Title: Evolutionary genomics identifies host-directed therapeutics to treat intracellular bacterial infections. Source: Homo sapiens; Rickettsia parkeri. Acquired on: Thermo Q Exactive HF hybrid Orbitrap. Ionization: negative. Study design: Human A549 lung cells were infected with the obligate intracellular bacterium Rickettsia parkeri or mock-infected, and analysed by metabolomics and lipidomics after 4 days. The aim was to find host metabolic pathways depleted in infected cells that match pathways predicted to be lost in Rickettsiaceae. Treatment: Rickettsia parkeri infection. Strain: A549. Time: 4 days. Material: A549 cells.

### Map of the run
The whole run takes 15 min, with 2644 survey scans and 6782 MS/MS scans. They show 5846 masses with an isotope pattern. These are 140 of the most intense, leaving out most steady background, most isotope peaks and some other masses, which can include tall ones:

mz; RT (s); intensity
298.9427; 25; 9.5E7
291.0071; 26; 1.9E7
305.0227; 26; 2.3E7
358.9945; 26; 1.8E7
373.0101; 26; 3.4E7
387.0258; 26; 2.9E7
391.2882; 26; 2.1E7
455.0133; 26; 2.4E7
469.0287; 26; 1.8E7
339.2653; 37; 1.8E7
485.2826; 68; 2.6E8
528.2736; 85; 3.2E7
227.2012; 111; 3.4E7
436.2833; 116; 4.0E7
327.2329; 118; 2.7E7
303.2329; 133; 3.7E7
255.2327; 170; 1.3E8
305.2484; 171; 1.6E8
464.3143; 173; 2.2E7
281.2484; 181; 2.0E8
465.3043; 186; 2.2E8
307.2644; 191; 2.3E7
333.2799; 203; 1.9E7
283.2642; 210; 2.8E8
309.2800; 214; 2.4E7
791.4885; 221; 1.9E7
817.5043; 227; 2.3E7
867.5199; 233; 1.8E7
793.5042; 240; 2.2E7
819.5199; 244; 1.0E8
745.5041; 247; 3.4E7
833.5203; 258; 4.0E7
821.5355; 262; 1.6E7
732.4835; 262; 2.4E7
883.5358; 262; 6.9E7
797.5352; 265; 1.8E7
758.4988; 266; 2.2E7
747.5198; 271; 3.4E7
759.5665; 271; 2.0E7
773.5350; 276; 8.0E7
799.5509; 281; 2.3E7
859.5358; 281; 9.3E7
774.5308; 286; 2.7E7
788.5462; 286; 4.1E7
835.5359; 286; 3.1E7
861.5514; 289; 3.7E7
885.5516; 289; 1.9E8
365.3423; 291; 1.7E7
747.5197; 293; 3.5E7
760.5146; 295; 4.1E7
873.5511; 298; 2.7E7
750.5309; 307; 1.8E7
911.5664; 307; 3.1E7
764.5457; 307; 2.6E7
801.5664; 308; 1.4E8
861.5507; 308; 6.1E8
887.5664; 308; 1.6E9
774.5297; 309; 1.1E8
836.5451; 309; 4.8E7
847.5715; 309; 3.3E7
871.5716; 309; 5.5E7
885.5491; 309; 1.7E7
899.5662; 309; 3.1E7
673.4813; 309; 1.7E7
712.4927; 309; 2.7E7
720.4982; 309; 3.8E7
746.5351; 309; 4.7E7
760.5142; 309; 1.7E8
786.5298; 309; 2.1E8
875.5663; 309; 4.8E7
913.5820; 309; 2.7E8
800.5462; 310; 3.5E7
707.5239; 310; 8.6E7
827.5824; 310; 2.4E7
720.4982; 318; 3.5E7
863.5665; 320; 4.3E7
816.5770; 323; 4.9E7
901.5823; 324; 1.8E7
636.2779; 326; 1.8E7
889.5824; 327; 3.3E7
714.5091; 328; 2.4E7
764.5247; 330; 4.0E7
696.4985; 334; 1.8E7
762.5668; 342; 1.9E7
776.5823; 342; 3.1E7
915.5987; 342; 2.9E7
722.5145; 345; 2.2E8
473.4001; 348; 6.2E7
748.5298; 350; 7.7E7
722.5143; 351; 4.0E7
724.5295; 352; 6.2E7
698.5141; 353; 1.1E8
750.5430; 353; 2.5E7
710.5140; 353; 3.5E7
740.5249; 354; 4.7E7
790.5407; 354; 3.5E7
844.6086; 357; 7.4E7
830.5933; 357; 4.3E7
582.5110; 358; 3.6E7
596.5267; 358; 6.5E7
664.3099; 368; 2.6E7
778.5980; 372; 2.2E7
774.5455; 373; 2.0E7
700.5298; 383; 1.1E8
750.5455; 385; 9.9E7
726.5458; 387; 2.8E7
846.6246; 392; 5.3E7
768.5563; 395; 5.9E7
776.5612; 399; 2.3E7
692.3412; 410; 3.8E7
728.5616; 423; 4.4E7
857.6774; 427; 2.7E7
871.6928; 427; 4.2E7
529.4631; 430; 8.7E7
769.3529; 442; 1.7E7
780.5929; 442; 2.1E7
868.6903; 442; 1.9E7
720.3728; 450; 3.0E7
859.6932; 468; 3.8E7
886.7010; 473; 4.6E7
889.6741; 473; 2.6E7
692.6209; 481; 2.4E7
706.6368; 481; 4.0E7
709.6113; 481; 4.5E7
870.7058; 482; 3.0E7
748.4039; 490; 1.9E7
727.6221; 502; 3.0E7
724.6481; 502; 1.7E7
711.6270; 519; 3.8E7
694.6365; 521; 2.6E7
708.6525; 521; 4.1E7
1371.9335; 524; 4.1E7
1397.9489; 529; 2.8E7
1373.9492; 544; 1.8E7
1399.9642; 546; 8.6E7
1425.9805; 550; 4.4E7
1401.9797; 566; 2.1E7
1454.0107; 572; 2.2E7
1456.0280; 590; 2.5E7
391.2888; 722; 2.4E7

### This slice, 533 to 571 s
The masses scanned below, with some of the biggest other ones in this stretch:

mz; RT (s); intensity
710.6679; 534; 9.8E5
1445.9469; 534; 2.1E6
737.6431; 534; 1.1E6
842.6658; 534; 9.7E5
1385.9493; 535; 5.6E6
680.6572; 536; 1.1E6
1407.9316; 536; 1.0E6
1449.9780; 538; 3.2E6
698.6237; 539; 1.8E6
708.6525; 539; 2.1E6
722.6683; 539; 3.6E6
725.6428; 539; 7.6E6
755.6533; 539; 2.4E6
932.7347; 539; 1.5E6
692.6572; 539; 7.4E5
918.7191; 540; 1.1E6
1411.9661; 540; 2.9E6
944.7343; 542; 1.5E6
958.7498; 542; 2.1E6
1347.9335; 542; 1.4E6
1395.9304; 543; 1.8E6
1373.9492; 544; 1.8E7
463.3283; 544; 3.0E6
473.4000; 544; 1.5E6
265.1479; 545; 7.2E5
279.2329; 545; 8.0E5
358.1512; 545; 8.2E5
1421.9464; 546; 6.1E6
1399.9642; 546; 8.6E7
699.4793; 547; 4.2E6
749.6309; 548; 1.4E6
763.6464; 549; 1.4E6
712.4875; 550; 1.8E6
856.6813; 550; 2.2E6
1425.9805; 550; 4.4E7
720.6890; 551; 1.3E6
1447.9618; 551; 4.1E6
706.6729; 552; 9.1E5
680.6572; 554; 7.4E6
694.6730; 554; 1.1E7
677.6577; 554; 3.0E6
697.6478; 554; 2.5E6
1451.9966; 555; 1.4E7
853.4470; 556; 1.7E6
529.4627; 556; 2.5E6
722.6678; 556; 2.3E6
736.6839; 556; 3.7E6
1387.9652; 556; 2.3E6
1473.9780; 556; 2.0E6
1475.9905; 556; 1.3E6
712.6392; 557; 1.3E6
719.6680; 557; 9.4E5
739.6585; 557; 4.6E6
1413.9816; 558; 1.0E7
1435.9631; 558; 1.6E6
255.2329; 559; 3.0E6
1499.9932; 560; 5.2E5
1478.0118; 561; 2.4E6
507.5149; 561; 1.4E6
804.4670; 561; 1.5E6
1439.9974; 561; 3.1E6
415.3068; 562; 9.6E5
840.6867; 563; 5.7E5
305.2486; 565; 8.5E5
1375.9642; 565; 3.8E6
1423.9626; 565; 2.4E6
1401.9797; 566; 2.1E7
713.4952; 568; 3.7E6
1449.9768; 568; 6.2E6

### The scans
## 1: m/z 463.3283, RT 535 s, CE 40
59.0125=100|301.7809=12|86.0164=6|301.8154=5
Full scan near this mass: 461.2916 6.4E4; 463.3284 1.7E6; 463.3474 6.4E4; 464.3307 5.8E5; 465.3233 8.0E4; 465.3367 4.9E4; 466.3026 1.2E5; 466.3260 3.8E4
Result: Ion formula probably C24H47O8-. This scan alone may not settle the call.

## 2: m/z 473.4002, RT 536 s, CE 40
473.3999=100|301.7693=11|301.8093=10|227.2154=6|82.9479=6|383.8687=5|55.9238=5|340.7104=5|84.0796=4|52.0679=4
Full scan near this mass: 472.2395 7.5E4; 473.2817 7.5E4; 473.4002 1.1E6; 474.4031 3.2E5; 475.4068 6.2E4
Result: Ion formula probably C31H53O3-. This scan alone may not settle the call.

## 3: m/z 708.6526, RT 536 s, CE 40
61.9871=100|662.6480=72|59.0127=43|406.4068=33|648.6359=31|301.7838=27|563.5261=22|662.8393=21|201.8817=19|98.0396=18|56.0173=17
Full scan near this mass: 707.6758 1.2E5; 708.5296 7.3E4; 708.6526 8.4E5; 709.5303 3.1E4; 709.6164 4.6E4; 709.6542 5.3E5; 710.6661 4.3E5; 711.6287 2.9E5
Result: The ion is C44H86NO5-.

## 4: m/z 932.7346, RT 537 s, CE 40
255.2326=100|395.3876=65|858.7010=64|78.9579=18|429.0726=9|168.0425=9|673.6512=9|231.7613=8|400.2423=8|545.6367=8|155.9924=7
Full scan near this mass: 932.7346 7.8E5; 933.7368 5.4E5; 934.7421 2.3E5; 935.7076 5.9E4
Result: Ion C52H103NO10P-, likely [M+CH3COO]- of C50H100NO8P; structure open.

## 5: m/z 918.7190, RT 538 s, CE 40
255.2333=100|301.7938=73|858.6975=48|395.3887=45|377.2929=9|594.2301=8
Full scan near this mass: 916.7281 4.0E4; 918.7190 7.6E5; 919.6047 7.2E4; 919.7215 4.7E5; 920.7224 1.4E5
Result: Elutes with scan 4, and the two masses fit one molecule, C50H100NO8P, as [M+CH3COO]- there and [M+HCOO]- here. The fragments point to phosphatidylcholine: PC 16:0_26:0, C50H100NO8P, [M+HCOO]-.
Fragment ions:
- 395.3887: C26H51O2-
- 255.2333: C16H31O2-

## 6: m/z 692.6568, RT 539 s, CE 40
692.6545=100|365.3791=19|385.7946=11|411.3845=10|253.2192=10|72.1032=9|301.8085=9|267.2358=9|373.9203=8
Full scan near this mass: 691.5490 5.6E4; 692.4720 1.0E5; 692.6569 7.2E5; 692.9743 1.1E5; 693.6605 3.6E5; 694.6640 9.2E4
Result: A weak lead: Cer 44:1;O3, C44H87NO4, [M-H]-.

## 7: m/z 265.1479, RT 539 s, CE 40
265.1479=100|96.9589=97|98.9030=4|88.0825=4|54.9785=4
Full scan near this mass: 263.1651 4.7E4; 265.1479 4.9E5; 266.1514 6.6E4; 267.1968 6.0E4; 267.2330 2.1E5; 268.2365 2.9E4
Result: The ion is C12H25O4S-. This scan alone may not settle the call.

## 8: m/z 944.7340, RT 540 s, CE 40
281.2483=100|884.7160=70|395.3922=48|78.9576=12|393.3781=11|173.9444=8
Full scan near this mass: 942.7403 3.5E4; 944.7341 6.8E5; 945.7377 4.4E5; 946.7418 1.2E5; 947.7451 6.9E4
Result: Ion C53H103NO10P-, likely [M+HCOO]- of C52H102NO8P; structure open.

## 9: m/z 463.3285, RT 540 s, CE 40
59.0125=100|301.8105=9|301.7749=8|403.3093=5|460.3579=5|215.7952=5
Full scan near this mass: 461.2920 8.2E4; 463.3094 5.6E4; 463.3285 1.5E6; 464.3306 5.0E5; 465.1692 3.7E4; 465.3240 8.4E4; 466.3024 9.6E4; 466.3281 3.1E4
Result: Ion formula probably C24H47O8-. This scan alone may not settle the call.

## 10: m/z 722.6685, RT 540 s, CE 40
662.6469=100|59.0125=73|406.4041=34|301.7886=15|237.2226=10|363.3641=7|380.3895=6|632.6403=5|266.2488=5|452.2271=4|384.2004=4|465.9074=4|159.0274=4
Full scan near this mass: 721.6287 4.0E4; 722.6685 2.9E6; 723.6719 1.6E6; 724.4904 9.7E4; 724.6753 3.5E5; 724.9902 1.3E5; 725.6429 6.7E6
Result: Comes out with scan 3, and the two masses fit one molecule, C43H85NO3, as [M+HCOO]- there and [M+CH3COO]- here. So this ion is probably C45H88NO5-.
Fragment ions:
- 662.6469: C43H84NO3-
- 406.4041: C27H52NO-
- 380.3895: C25H50NO-
- 266.2488: C17H32NO-
- 237.2226: C16H29O-

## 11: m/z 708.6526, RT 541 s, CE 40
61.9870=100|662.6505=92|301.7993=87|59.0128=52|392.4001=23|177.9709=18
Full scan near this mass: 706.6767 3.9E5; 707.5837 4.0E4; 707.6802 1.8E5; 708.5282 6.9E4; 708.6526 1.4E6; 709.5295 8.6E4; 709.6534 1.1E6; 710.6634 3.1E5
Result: The ion is C44H86NO5-.

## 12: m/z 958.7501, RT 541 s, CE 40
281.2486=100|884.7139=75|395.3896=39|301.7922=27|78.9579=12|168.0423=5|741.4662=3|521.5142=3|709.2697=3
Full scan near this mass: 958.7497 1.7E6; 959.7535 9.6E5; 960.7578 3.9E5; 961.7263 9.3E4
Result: Elutes with scan 8, and together they fit one molecule, C52H102NO8P, as [M+HCOO]- there and [M+CH3COO]- here. [M+CH3COO]- of PC 18:1_26:0, C52H102NO8P (rule-based lipid annotation). Double-bond positions are not determined.
Fragment ions:
- 395.3896: C26H51O2-
- 281.2486: C18H33O2-
- 168.0423: C4H11NO4P-

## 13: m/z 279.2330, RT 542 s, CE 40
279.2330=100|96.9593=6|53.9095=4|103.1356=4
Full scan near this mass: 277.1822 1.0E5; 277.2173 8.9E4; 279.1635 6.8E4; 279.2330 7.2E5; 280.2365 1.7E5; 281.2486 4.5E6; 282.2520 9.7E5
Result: Ion formula probably C18H31O2-.

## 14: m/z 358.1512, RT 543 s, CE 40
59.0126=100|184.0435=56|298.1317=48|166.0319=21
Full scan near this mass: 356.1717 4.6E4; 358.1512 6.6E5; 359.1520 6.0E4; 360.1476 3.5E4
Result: Reads as metal adduct ion. Estimated probability 0.59.

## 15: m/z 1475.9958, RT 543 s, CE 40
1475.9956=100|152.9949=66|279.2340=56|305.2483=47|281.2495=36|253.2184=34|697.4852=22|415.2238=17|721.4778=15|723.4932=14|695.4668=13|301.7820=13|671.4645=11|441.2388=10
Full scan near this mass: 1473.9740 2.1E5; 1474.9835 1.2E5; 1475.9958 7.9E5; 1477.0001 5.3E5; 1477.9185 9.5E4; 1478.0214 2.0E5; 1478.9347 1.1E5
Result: Ion formula probably C83H143O17P2-. What was isolated is the M+2 isotope of that ion.

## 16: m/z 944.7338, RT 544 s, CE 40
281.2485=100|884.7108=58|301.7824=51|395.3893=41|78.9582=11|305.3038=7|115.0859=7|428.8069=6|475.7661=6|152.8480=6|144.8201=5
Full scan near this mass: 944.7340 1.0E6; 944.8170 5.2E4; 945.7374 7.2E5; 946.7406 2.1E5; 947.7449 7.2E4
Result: Appears at about the same time as scan 12, and together they fit one molecule, C52H102NO8P, as [M+CH3COO]- there and [M+HCOO]- here. phosphatidylcholine; PC 18:1_26:0; C52H102NO8P; [M+HCOO]-.
Fragment ions:
- 884.7108: C51H99NO8P-
- 395.3893: C26H51O2-
- 281.2485: C18H33O2-
- 78.9582: O3P-

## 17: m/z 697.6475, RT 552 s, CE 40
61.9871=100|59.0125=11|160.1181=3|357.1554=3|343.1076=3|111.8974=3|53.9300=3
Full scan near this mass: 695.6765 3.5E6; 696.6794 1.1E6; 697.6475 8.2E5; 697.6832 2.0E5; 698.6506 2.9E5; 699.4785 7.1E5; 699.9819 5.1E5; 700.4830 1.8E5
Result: Reads as inorganic or metal-containing ion. Estimated probability 0.65.

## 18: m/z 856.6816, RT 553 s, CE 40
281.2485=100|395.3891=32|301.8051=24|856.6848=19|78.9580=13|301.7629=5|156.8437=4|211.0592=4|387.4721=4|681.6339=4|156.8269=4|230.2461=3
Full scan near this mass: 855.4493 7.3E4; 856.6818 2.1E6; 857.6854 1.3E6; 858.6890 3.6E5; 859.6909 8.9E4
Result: [M-H]- of PE 44:1, C49H96NO8P. This scan alone may not settle the call. Estimated probability 0.92.
Fragment ions:
- 856.6848: C49H95NO8P- precursor
- 395.3891: C26H51O2-
- 281.2485: C18H33O2-
- 78.9580: O3P-

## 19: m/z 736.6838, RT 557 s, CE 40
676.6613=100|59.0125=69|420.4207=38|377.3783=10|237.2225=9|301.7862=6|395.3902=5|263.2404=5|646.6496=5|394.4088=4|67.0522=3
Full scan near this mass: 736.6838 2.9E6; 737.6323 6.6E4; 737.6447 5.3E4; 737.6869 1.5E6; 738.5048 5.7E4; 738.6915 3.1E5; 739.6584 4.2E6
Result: The ion is C46H90NO5-. Estimated probability 1.00. Likely class: Sphingolipids.
Fragment ions:
- 676.6613: C44H86NO3-
- 646.6496: C43H84NO2-
- 420.4207: C28H54NO-
- 395.3902: C26H51O2-
- 377.3783: C26H49O-
- 237.2225: C16H29O-

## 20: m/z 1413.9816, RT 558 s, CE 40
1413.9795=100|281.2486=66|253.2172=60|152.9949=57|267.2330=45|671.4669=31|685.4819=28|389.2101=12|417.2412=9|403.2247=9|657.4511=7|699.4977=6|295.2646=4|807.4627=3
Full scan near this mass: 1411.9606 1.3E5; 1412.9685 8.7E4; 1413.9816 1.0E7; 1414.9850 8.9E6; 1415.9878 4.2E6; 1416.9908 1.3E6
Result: A weak lead: CL 69:4, C78H144O17P2, [M-H]-. This scan alone may not settle the call. Estimated probability 0.66.
Fragment ions:
- 1413.9795: C78H143O17P2- precursor
- 417.2412: C21H38O6P-
- 403.2247: C20H36O6P-
- 389.2101: C19H34O6P-
- 295.2646: C19H35O2-
- 281.2486: C18H33O2-
- 267.2330: C17H31O2-
- 253.2172: C16H29O2-
- 152.9949: C3H6O5P-

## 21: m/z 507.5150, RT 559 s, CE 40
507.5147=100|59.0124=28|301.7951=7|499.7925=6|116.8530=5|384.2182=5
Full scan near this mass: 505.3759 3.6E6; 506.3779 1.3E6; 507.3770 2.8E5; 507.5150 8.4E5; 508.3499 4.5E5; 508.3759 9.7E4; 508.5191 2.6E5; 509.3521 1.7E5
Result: Ion formula probably C34H67O2-.

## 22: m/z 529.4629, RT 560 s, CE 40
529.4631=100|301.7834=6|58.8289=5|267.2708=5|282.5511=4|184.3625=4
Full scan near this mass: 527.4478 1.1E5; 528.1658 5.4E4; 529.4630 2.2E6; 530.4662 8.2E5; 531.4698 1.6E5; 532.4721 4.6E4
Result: Ion formula probably C35H61O3-. This scan alone may not settle the call.

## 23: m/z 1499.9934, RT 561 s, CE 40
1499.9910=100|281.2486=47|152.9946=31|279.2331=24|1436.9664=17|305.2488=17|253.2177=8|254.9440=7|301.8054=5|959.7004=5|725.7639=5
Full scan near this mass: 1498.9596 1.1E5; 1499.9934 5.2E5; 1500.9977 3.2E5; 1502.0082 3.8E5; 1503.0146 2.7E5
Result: Ion formula probably C85H145O17P2-. Estimated probability 0.76. Likely class: Glycerophospholipids.
Fragment ions:
- 1499.9910: C85H145O17P2- precursor
- 1436.9664: C80H142O17P2-•
- 305.2488: C20H33O2-
- 281.2486: C18H33O2-
- 279.2331: C18H31O2-
- 253.2177: C16H29O2-
- 152.9946: C3H6O5P-

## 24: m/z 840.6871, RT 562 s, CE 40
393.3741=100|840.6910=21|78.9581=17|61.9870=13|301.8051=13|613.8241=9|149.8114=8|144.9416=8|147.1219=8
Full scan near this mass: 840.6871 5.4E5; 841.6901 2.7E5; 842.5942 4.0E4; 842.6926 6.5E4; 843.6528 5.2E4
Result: Ion formula probably C49H95NO7P-. This scan alone may not settle the call. Estimated probability 0.75.
Fragment ions:
- 840.6910: C49H95NO7P- precursor
- 393.3741: C26H49O2-
- 78.9581: O3P-

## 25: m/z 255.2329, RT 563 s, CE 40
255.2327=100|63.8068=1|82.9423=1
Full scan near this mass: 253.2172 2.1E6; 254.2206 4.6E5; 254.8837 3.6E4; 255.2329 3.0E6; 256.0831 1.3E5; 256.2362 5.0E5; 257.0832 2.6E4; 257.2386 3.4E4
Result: Ion formula probably C16H31O2-. This scan alone may not settle the call.

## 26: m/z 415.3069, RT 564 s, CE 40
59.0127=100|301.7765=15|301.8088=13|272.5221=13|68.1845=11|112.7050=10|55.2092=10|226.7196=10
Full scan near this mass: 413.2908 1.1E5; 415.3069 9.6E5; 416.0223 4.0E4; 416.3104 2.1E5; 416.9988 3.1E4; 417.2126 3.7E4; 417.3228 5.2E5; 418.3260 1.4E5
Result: Ion formula probably C23H43O6-. This scan alone may not settle the call.

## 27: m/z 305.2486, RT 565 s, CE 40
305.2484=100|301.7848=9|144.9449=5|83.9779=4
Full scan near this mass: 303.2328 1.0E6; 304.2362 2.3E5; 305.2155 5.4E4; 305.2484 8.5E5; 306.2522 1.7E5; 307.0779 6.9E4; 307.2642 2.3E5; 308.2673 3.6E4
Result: Ion formula probably C20H33O2-. This scan alone may not settle the call.

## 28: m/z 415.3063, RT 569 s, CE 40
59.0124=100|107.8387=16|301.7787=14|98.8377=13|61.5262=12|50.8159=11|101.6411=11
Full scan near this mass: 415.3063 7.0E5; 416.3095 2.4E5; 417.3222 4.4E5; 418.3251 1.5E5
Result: Ion formula probably C23H43O6-. This scan alone may not settle the call.

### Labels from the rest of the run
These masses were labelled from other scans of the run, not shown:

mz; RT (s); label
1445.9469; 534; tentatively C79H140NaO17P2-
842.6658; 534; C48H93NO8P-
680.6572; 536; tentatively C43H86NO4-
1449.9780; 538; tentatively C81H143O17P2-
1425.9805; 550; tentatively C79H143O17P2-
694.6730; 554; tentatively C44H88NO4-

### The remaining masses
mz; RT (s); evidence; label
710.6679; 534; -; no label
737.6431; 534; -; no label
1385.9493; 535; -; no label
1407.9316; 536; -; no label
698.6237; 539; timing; probably [M+Cl]- of the molecule that gives 722.6683 (C43H85NO3)
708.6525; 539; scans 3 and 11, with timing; probably [M+HCOO]- of the molecule that gives 722.6683 (C43H85NO3)
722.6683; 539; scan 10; C45H88NO5-, which with 708.6525, 698.6237 and 725.6428 fits [M+CH3COO]- of C43H85NO3
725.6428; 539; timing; probably [M+NO3]- of the molecule that gives 722.6683 (C43H85NO3)
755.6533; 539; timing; probably [M+NO3]- of the molecule that gives 692.6572 (tentatively Cer 44:1;O3)
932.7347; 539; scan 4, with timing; probably [M+CH3COO]- of the molecule that gives 918.7191 (PC 16:0_26:0)
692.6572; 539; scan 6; tentatively Cer 44:1;O3, C44H87NO4 [M-H]-
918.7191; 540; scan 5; PC 16:0_26:0, C50H100NO8P [M+HCOO]-
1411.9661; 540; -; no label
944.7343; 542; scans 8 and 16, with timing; probably [M+HCOO]- of the molecule that gives 958.7498 (PC 18:1_26:0)
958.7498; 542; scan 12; PC 18:1_26:0, C52H102NO8P [M+CH3COO]-
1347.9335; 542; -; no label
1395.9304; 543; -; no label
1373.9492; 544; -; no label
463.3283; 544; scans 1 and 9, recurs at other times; tentatively C24H47O8- (perhaps background, or a peak's tail)
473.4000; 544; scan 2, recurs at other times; tentatively C31H53O3- (perhaps background, or a peak's tail)
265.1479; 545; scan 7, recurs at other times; probably C12H25O4S- (perhaps background, or a peak's tail)
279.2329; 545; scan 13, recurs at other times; tentatively C18H31O2- (perhaps background, or a peak's tail)
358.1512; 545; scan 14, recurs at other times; probably a metal adduct ion (perhaps background, or a peak's tail)
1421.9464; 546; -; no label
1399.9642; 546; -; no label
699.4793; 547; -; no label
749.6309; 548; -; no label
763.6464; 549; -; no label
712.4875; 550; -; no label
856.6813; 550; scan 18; likely PE 44:1, C49H96NO8P [M-H]-
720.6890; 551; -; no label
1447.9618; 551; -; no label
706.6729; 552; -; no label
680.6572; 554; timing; probably [M+HCOO]- of the molecule that gives 694.6730 (tentatively C42H85NO2)
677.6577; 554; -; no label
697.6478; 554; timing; probably [M+NO3]- of the molecule that gives 694.6730 (tentatively C42H85NO2)
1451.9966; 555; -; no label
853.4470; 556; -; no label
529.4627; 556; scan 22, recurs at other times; tentatively C35H61O3- (perhaps background, or a peak's tail)
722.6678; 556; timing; probably [M+HCOO]- of the molecule that gives 736.6839 (C44H87NO3)
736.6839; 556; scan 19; C46H90NO5-, which with 722.6678, 712.6392 and 739.6585 fits [M+CH3COO]- of C44H87NO3
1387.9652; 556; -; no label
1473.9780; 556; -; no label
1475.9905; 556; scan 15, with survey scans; probably an isotope peak of 1473.9780
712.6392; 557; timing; probably [M+Cl]- of the molecule that gives 736.6839 (C44H87NO3)
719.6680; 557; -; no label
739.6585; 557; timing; probably [M+NO3]- of the molecule that gives 736.6839 (C44H87NO3)
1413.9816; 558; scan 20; tentatively CL 69:4, C78H144O17P2 [M-H]-
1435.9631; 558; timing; probably [M+Na-2H]- of the molecule that gives 1413.9816 (tentatively CL 69:4)
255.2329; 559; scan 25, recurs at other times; tentatively C16H31O2- (perhaps background, or a peak's tail)
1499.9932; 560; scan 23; tentatively C85H145O17P2-
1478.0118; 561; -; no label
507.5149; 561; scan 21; tentatively C34H67O2-
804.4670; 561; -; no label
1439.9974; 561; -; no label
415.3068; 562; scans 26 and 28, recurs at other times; tentatively C23H43O6- (perhaps background, or a peak's tail)
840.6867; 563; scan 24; tentatively C49H95NO7P-
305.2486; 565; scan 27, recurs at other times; tentatively C20H33O2- (perhaps background, or a peak's tail)
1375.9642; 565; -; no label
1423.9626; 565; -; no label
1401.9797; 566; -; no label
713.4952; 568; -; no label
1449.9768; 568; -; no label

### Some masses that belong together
- At 539 s, 4 masses probably come from one molecule, C43H85NO3: 722.6683 [M+CH3COO]-, 708.6525 [M+HCOO]-, 698.6237 [M+Cl]- and 725.6428 [M+NO3]-.
- At 539 s, 2 masses probably come from one molecule, tentatively Cer 44:1;O3 (C44H87NO4): 692.6572 [M-H]- and 755.6533 [M+NO3]-.
- At 540 s, 2 masses probably come from one molecule, PC 16:0_26:0 (C50H100NO8P): 918.7191 [M+HCOO]- and 932.7347 [M+CH3COO]-.
- At 542 s, 2 masses probably come from one molecule, PC 18:1_26:0 (C52H102NO8P): 958.7498 [M+CH3COO]- and 944.7343 [M+HCOO]-.
- At 554 s, 3 masses probably come from one molecule, C42H85NO2: 694.6730 [M+CH3COO]-, 680.6572 [M+HCOO]- and 697.6478 [M+NO3]-.
- At 556 s, 4 masses probably come from one molecule, C44H87NO3: 736.6839 [M+CH3COO]-, 722.6678 [M+HCOO]-, 712.6392 [M+Cl]- and 739.6585 [M+NO3]-.
- At 558 s, 2 masses probably come from one molecule, tentatively CL 69:4 (C78H144O17P2): 1413.9816 [M-H]- and 1435.9631 [M+Na-2H]-.